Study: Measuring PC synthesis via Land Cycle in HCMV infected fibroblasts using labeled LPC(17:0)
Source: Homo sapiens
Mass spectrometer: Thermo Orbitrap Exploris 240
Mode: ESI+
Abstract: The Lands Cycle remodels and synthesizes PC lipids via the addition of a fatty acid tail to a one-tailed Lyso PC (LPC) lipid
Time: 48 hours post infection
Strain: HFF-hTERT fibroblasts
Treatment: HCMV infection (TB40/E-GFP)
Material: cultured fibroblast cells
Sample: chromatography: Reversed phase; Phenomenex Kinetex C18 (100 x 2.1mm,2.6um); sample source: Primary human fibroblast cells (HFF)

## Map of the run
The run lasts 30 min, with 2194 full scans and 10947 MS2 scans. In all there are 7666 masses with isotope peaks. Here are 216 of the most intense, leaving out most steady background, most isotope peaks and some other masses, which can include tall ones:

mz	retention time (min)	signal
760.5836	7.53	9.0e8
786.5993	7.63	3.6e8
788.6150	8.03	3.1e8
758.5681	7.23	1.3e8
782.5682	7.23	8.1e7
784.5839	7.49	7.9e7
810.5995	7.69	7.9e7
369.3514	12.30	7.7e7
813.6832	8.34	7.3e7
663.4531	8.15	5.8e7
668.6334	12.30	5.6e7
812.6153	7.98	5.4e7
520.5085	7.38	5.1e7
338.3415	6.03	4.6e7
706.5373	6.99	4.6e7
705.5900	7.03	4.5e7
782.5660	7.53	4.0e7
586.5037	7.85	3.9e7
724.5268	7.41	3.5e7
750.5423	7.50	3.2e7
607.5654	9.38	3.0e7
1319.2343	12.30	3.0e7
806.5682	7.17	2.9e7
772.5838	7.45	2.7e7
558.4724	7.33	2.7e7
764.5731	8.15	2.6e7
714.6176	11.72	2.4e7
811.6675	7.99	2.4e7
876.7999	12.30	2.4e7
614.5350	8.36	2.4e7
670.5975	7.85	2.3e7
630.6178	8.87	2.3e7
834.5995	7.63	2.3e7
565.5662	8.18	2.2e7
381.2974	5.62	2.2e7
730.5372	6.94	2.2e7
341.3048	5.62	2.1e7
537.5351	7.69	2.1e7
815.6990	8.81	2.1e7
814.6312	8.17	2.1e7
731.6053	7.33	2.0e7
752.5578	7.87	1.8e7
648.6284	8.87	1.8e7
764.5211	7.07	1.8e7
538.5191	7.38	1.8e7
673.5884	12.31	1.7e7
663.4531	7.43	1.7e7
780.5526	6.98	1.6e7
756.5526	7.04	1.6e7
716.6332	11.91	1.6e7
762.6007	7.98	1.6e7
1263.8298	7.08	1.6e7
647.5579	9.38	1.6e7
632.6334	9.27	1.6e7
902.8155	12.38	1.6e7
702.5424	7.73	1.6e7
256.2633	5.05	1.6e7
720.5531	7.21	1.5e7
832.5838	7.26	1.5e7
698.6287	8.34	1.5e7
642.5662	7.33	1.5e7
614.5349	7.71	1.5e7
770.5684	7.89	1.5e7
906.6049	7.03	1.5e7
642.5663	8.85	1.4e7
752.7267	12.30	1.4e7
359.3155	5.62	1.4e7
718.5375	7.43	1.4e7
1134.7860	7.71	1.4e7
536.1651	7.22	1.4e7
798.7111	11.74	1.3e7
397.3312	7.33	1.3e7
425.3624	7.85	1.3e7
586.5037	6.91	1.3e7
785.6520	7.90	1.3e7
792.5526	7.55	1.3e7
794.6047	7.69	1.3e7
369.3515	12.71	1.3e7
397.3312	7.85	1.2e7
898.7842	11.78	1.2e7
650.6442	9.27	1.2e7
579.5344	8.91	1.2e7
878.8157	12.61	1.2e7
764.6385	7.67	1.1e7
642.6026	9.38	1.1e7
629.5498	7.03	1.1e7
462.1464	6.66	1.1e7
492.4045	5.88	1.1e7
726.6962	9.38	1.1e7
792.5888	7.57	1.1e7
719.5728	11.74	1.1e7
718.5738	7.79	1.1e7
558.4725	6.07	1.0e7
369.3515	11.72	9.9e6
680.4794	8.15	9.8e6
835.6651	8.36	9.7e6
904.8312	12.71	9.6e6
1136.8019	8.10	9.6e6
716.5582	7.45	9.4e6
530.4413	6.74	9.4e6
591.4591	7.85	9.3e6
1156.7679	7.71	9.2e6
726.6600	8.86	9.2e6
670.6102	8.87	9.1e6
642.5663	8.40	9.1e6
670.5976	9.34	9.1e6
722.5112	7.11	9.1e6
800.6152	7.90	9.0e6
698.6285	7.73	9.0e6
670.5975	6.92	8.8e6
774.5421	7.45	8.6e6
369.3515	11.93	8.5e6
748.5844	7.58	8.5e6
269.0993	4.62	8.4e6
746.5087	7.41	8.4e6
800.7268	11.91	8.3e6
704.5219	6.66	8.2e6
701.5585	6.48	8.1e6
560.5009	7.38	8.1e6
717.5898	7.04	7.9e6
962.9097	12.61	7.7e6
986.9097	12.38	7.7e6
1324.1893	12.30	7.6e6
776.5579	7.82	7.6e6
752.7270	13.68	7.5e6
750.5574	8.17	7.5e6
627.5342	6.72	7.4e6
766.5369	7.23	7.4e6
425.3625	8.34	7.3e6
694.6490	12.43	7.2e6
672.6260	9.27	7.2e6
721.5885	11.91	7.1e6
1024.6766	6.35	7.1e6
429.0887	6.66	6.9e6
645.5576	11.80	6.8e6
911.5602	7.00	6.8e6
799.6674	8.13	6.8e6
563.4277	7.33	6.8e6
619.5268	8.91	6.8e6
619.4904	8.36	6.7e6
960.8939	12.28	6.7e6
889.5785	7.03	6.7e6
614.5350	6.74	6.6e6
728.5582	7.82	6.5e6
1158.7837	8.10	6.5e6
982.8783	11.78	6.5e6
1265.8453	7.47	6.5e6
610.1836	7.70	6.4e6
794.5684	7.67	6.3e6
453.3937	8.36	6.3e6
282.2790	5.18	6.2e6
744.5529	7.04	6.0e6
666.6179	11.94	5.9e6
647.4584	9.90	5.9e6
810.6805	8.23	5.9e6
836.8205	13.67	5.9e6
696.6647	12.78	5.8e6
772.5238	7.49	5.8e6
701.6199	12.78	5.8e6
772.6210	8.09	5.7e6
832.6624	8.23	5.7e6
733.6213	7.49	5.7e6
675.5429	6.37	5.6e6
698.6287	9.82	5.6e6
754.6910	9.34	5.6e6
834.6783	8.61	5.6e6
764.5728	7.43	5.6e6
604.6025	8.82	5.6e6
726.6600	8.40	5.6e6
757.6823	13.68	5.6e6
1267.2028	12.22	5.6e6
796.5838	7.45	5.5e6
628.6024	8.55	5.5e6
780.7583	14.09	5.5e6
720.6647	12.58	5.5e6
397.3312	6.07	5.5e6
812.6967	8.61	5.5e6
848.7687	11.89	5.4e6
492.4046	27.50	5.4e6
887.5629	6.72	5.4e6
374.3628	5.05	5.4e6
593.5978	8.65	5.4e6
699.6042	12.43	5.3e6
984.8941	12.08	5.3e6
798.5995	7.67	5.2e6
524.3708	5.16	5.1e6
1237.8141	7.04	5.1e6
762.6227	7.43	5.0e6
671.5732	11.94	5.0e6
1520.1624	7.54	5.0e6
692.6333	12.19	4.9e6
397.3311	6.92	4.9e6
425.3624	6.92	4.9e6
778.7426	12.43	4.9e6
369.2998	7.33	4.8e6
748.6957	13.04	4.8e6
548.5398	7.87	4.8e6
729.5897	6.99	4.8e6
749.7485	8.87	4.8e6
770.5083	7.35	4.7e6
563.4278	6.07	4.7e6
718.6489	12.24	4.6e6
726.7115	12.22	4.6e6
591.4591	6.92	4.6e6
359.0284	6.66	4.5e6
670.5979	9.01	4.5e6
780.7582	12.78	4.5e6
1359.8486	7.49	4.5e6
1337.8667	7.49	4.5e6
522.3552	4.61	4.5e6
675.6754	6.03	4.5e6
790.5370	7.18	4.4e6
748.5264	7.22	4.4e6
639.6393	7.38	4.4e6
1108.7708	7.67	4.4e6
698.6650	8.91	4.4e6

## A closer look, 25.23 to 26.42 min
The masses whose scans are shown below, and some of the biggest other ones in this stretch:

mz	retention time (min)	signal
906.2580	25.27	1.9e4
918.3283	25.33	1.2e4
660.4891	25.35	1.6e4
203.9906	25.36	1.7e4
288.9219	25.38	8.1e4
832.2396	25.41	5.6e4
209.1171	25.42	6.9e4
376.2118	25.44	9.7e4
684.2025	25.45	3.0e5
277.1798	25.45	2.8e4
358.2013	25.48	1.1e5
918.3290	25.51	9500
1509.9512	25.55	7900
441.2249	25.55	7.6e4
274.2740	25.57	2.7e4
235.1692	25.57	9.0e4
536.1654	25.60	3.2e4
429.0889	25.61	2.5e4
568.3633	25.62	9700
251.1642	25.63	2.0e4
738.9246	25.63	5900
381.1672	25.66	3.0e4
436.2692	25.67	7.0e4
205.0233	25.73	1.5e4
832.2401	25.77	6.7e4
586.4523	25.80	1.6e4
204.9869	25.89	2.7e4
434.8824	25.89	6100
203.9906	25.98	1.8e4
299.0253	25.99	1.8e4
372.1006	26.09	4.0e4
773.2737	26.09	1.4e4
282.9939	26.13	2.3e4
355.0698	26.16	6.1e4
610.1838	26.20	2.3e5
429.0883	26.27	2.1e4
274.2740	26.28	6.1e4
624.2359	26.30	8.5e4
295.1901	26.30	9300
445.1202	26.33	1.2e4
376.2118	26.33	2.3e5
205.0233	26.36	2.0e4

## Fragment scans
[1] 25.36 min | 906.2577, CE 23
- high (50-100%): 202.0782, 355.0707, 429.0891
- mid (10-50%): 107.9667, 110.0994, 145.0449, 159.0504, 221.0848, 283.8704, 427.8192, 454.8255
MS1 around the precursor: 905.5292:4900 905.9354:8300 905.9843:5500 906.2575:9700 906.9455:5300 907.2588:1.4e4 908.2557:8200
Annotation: Likely siloxane background ion. This scan alone may not settle the call. The spectrum may be mixed.

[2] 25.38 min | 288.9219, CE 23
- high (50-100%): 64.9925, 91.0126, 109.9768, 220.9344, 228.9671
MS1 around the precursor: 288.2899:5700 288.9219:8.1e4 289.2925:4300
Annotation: Likely inorganic or metal-containing ion.

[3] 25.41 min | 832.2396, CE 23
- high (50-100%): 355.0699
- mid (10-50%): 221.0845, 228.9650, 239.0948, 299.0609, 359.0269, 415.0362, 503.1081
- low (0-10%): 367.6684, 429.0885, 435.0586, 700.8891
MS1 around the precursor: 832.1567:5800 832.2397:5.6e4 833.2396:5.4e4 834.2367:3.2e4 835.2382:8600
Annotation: Likely siloxane background ion.

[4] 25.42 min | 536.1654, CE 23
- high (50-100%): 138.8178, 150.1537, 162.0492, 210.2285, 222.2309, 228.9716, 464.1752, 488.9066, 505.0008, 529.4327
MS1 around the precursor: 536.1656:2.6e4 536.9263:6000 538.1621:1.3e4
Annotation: Likely siloxane background ion. This scan alone may not settle the call.

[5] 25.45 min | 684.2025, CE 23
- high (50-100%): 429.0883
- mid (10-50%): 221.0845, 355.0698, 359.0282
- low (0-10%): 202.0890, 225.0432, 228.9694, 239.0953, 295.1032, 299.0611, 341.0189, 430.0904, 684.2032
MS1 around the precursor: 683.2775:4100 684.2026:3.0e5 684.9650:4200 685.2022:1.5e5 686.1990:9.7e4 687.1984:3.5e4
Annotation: Likely siloxane background ion.

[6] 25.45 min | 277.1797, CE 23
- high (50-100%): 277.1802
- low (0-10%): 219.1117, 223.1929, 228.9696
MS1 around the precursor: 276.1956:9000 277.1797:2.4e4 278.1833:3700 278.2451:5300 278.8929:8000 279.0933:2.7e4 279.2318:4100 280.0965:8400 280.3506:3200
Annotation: Best ion formula, uncertain: C17H25O3+. This scan alone may not settle the call.

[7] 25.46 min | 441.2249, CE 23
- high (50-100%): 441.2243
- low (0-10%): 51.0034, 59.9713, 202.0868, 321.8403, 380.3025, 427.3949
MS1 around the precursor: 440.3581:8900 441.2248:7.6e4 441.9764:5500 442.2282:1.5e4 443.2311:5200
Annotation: Ion formula C24H34NaO6+; adduct and structure open. This scan alone may not settle the call.

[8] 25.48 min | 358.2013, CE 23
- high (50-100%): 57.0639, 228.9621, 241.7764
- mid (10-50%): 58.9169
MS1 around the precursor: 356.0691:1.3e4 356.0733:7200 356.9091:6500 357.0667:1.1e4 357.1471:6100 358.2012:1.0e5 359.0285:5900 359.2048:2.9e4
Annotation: Best ion formula, uncertain: C21H28NO4+. Some main peaks are unassigned, so the spectrum may be mixed.

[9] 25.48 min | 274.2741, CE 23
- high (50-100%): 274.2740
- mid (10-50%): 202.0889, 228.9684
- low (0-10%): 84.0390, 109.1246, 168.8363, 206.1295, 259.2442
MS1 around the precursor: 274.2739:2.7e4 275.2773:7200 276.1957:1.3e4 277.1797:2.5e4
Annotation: Best ion formula, uncertain: C16H36NO2+. This scan alone may not settle the call.

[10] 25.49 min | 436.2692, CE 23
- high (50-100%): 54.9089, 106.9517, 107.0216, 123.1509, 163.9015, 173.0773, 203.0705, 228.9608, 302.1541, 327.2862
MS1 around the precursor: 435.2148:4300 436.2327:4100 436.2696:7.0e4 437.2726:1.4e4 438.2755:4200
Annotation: Best ion formula, uncertain: C24H38NO6+. Another ion of the same compound would help confirm this. Some main peaks are unassigned, so the spectrum may be mixed.

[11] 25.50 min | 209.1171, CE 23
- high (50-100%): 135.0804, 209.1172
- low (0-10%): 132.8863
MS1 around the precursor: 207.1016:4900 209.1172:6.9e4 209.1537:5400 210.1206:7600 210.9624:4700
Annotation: Ion formula C12H17O3+; adduct and structure open. This scan alone may not settle the call.
Peak formulas, by exact mass:
m/z 135.0804 C9H11O+ (loss of C3H6O2)
m/z 209.1172 C12H17O3+ precursor

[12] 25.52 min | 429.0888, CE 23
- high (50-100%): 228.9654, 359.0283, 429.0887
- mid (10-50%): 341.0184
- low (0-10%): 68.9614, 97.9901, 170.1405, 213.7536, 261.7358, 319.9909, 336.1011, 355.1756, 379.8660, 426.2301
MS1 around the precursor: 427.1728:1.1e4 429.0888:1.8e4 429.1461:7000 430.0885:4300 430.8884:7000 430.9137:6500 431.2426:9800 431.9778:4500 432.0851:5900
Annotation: Likely siloxane background ion.

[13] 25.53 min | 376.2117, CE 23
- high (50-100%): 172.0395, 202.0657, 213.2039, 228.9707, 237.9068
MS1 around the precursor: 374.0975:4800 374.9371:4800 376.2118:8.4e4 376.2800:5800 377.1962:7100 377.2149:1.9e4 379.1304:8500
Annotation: Best ion formula, uncertain: C21H30NO5+. Some main peaks are unassigned, so the spectrum may be mixed.

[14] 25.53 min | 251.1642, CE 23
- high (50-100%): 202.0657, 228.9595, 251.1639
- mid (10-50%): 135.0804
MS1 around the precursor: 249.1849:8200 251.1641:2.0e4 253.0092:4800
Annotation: Best ion formula, uncertain: C15H23O3+. This scan alone may not settle the call.

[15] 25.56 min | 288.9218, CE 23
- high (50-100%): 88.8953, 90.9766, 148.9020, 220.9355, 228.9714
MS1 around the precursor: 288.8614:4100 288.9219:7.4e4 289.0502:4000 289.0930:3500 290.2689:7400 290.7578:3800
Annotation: Likely inorganic or metal-containing ion.

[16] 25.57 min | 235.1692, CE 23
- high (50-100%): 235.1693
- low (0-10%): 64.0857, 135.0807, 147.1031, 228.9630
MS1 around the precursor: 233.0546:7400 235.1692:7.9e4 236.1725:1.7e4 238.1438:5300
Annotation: Best ion formula, uncertain: C15H23O2+.

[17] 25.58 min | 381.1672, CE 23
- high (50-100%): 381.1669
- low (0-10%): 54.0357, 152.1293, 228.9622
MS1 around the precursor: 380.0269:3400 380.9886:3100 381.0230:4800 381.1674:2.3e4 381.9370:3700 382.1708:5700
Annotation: Best ion formula, uncertain: C21H26NaO5+. Another ion of the same compound would help confirm this.

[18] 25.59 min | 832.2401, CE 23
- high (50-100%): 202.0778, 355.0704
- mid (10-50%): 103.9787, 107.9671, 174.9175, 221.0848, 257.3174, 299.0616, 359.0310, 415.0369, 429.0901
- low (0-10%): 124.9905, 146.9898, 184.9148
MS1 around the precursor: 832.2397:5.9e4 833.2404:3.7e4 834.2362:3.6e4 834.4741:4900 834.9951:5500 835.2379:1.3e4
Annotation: Likely siloxane background ion.

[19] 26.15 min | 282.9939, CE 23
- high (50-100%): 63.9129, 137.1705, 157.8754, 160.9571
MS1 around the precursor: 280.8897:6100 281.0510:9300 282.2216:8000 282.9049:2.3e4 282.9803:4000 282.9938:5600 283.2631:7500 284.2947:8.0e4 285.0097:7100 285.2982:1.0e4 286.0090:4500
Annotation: Likely inorganic or metal-containing ion. The spectrum may be mixed.

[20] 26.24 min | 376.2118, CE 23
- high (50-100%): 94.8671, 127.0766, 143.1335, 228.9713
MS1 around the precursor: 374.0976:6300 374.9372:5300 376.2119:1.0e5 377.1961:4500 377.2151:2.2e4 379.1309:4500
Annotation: Best ion formula, uncertain: C21H30NO5+. Some main peaks are unassigned, so the spectrum may be mixed.

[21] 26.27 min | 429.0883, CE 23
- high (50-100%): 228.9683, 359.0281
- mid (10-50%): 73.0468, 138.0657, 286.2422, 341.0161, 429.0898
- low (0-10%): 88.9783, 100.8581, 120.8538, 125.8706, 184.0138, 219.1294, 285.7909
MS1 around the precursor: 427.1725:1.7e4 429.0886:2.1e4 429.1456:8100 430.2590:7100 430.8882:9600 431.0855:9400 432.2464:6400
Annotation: Likely siloxane background ion.

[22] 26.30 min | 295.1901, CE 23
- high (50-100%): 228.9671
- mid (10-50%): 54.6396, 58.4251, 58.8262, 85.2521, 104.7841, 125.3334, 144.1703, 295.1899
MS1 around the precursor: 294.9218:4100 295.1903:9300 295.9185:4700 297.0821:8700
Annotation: Best ion formula, uncertain: C17H27O4+. Another ion of the same compound would help confirm this. Some main peaks are unassigned, so the spectrum may be mixed.

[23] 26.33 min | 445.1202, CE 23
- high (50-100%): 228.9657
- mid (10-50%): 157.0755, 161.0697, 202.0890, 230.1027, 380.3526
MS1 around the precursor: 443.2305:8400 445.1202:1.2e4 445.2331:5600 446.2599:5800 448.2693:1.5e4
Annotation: Likely siloxane background ion. This scan alone may not settle the call.

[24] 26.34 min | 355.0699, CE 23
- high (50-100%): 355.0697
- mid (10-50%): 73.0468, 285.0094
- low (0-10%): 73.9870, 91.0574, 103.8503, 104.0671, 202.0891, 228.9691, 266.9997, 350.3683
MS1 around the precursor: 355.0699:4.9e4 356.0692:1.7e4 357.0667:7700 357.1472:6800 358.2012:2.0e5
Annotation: Likely siloxane background ion.

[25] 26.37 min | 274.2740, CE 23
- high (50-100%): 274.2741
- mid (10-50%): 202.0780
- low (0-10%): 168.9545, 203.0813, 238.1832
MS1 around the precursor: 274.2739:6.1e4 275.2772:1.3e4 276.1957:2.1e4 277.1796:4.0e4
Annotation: Best ion formula, uncertain: C16H36NO2+.

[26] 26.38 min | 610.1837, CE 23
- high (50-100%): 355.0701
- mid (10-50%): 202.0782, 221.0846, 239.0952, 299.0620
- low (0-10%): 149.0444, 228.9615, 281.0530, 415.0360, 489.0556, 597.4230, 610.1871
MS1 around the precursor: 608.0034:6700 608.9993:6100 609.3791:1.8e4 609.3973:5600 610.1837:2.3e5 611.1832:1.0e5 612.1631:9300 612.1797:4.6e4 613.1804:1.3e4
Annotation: Likely siloxane background ion.

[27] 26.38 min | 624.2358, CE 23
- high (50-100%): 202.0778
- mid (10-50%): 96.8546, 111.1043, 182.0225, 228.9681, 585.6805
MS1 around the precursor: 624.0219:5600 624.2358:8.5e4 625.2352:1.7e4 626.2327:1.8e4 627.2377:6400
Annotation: No confident formula. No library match.

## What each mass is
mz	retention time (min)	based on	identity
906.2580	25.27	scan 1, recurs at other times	probably a siloxane background ion (perhaps background, or a peak's tail)
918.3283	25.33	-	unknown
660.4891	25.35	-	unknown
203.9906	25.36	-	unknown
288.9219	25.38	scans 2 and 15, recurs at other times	probably an inorganic or metal-containing ion (perhaps background, or a peak's tail)
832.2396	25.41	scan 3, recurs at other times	probably a siloxane background ion (perhaps background, or a peak's tail)
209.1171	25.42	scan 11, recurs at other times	probably C12H17O3+ (perhaps background, or a peak's tail)
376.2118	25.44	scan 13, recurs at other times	tentatively C21H30NO5+ (the spectrum may be mixed) (perhaps background, or a peak's tail)
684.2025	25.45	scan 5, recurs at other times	probably a siloxane background ion (perhaps background, or a peak's tail)
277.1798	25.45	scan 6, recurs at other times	tentatively C17H25O3+ (perhaps background, or a peak's tail)
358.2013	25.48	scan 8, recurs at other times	tentatively C21H28NO4+ (the spectrum may be mixed) (perhaps background, or a peak's tail)
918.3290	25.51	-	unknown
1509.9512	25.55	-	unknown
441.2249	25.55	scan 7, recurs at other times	probably C24H34NaO6+ (perhaps background, or a peak's tail)
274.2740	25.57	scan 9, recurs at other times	tentatively C16H36NO2+ (perhaps background, or a peak's tail)
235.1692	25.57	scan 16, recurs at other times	tentatively C15H23O2+ (perhaps background, or a peak's tail)
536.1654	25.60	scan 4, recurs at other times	probably a siloxane background ion (perhaps background, or a peak's tail)
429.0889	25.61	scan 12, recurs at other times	probably a siloxane background ion (perhaps background, or a peak's tail)
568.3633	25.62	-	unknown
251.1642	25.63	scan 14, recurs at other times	tentatively C15H23O3+ (perhaps background, or a peak's tail)
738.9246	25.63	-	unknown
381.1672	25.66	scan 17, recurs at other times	tentatively C21H26NaO5+ (perhaps background, or a peak's tail)
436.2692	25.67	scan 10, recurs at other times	tentatively C24H38NO6+ (the spectrum may be mixed) (perhaps background, or a peak's tail)
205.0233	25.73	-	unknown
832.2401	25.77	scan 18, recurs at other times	probably a siloxane background ion (perhaps background, or a peak's tail)
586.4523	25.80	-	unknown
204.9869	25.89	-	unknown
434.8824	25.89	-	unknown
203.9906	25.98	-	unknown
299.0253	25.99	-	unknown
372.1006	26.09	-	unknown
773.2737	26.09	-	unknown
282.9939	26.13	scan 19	probably an inorganic or metal-containing ion
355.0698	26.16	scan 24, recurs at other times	probably a siloxane background ion (perhaps background, or a peak's tail)
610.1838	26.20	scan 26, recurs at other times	probably a siloxane background ion (perhaps background, or a peak's tail)
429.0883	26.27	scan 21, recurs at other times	probably a siloxane background ion (perhaps background, or a peak's tail)
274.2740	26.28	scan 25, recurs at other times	tentatively C16H36NO2+ (perhaps background, or a peak's tail)
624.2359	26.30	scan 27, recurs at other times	unknown (perhaps background, or a peak's tail)
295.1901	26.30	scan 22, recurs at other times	tentatively C17H27O4+ (the spectrum may be mixed) (perhaps background, or a peak's tail)
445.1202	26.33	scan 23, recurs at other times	probably a siloxane background ion (perhaps background, or a peak's tail)
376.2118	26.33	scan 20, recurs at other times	tentatively C21H30NO5+ (the spectrum may be mixed) (perhaps background, or a peak's tail)
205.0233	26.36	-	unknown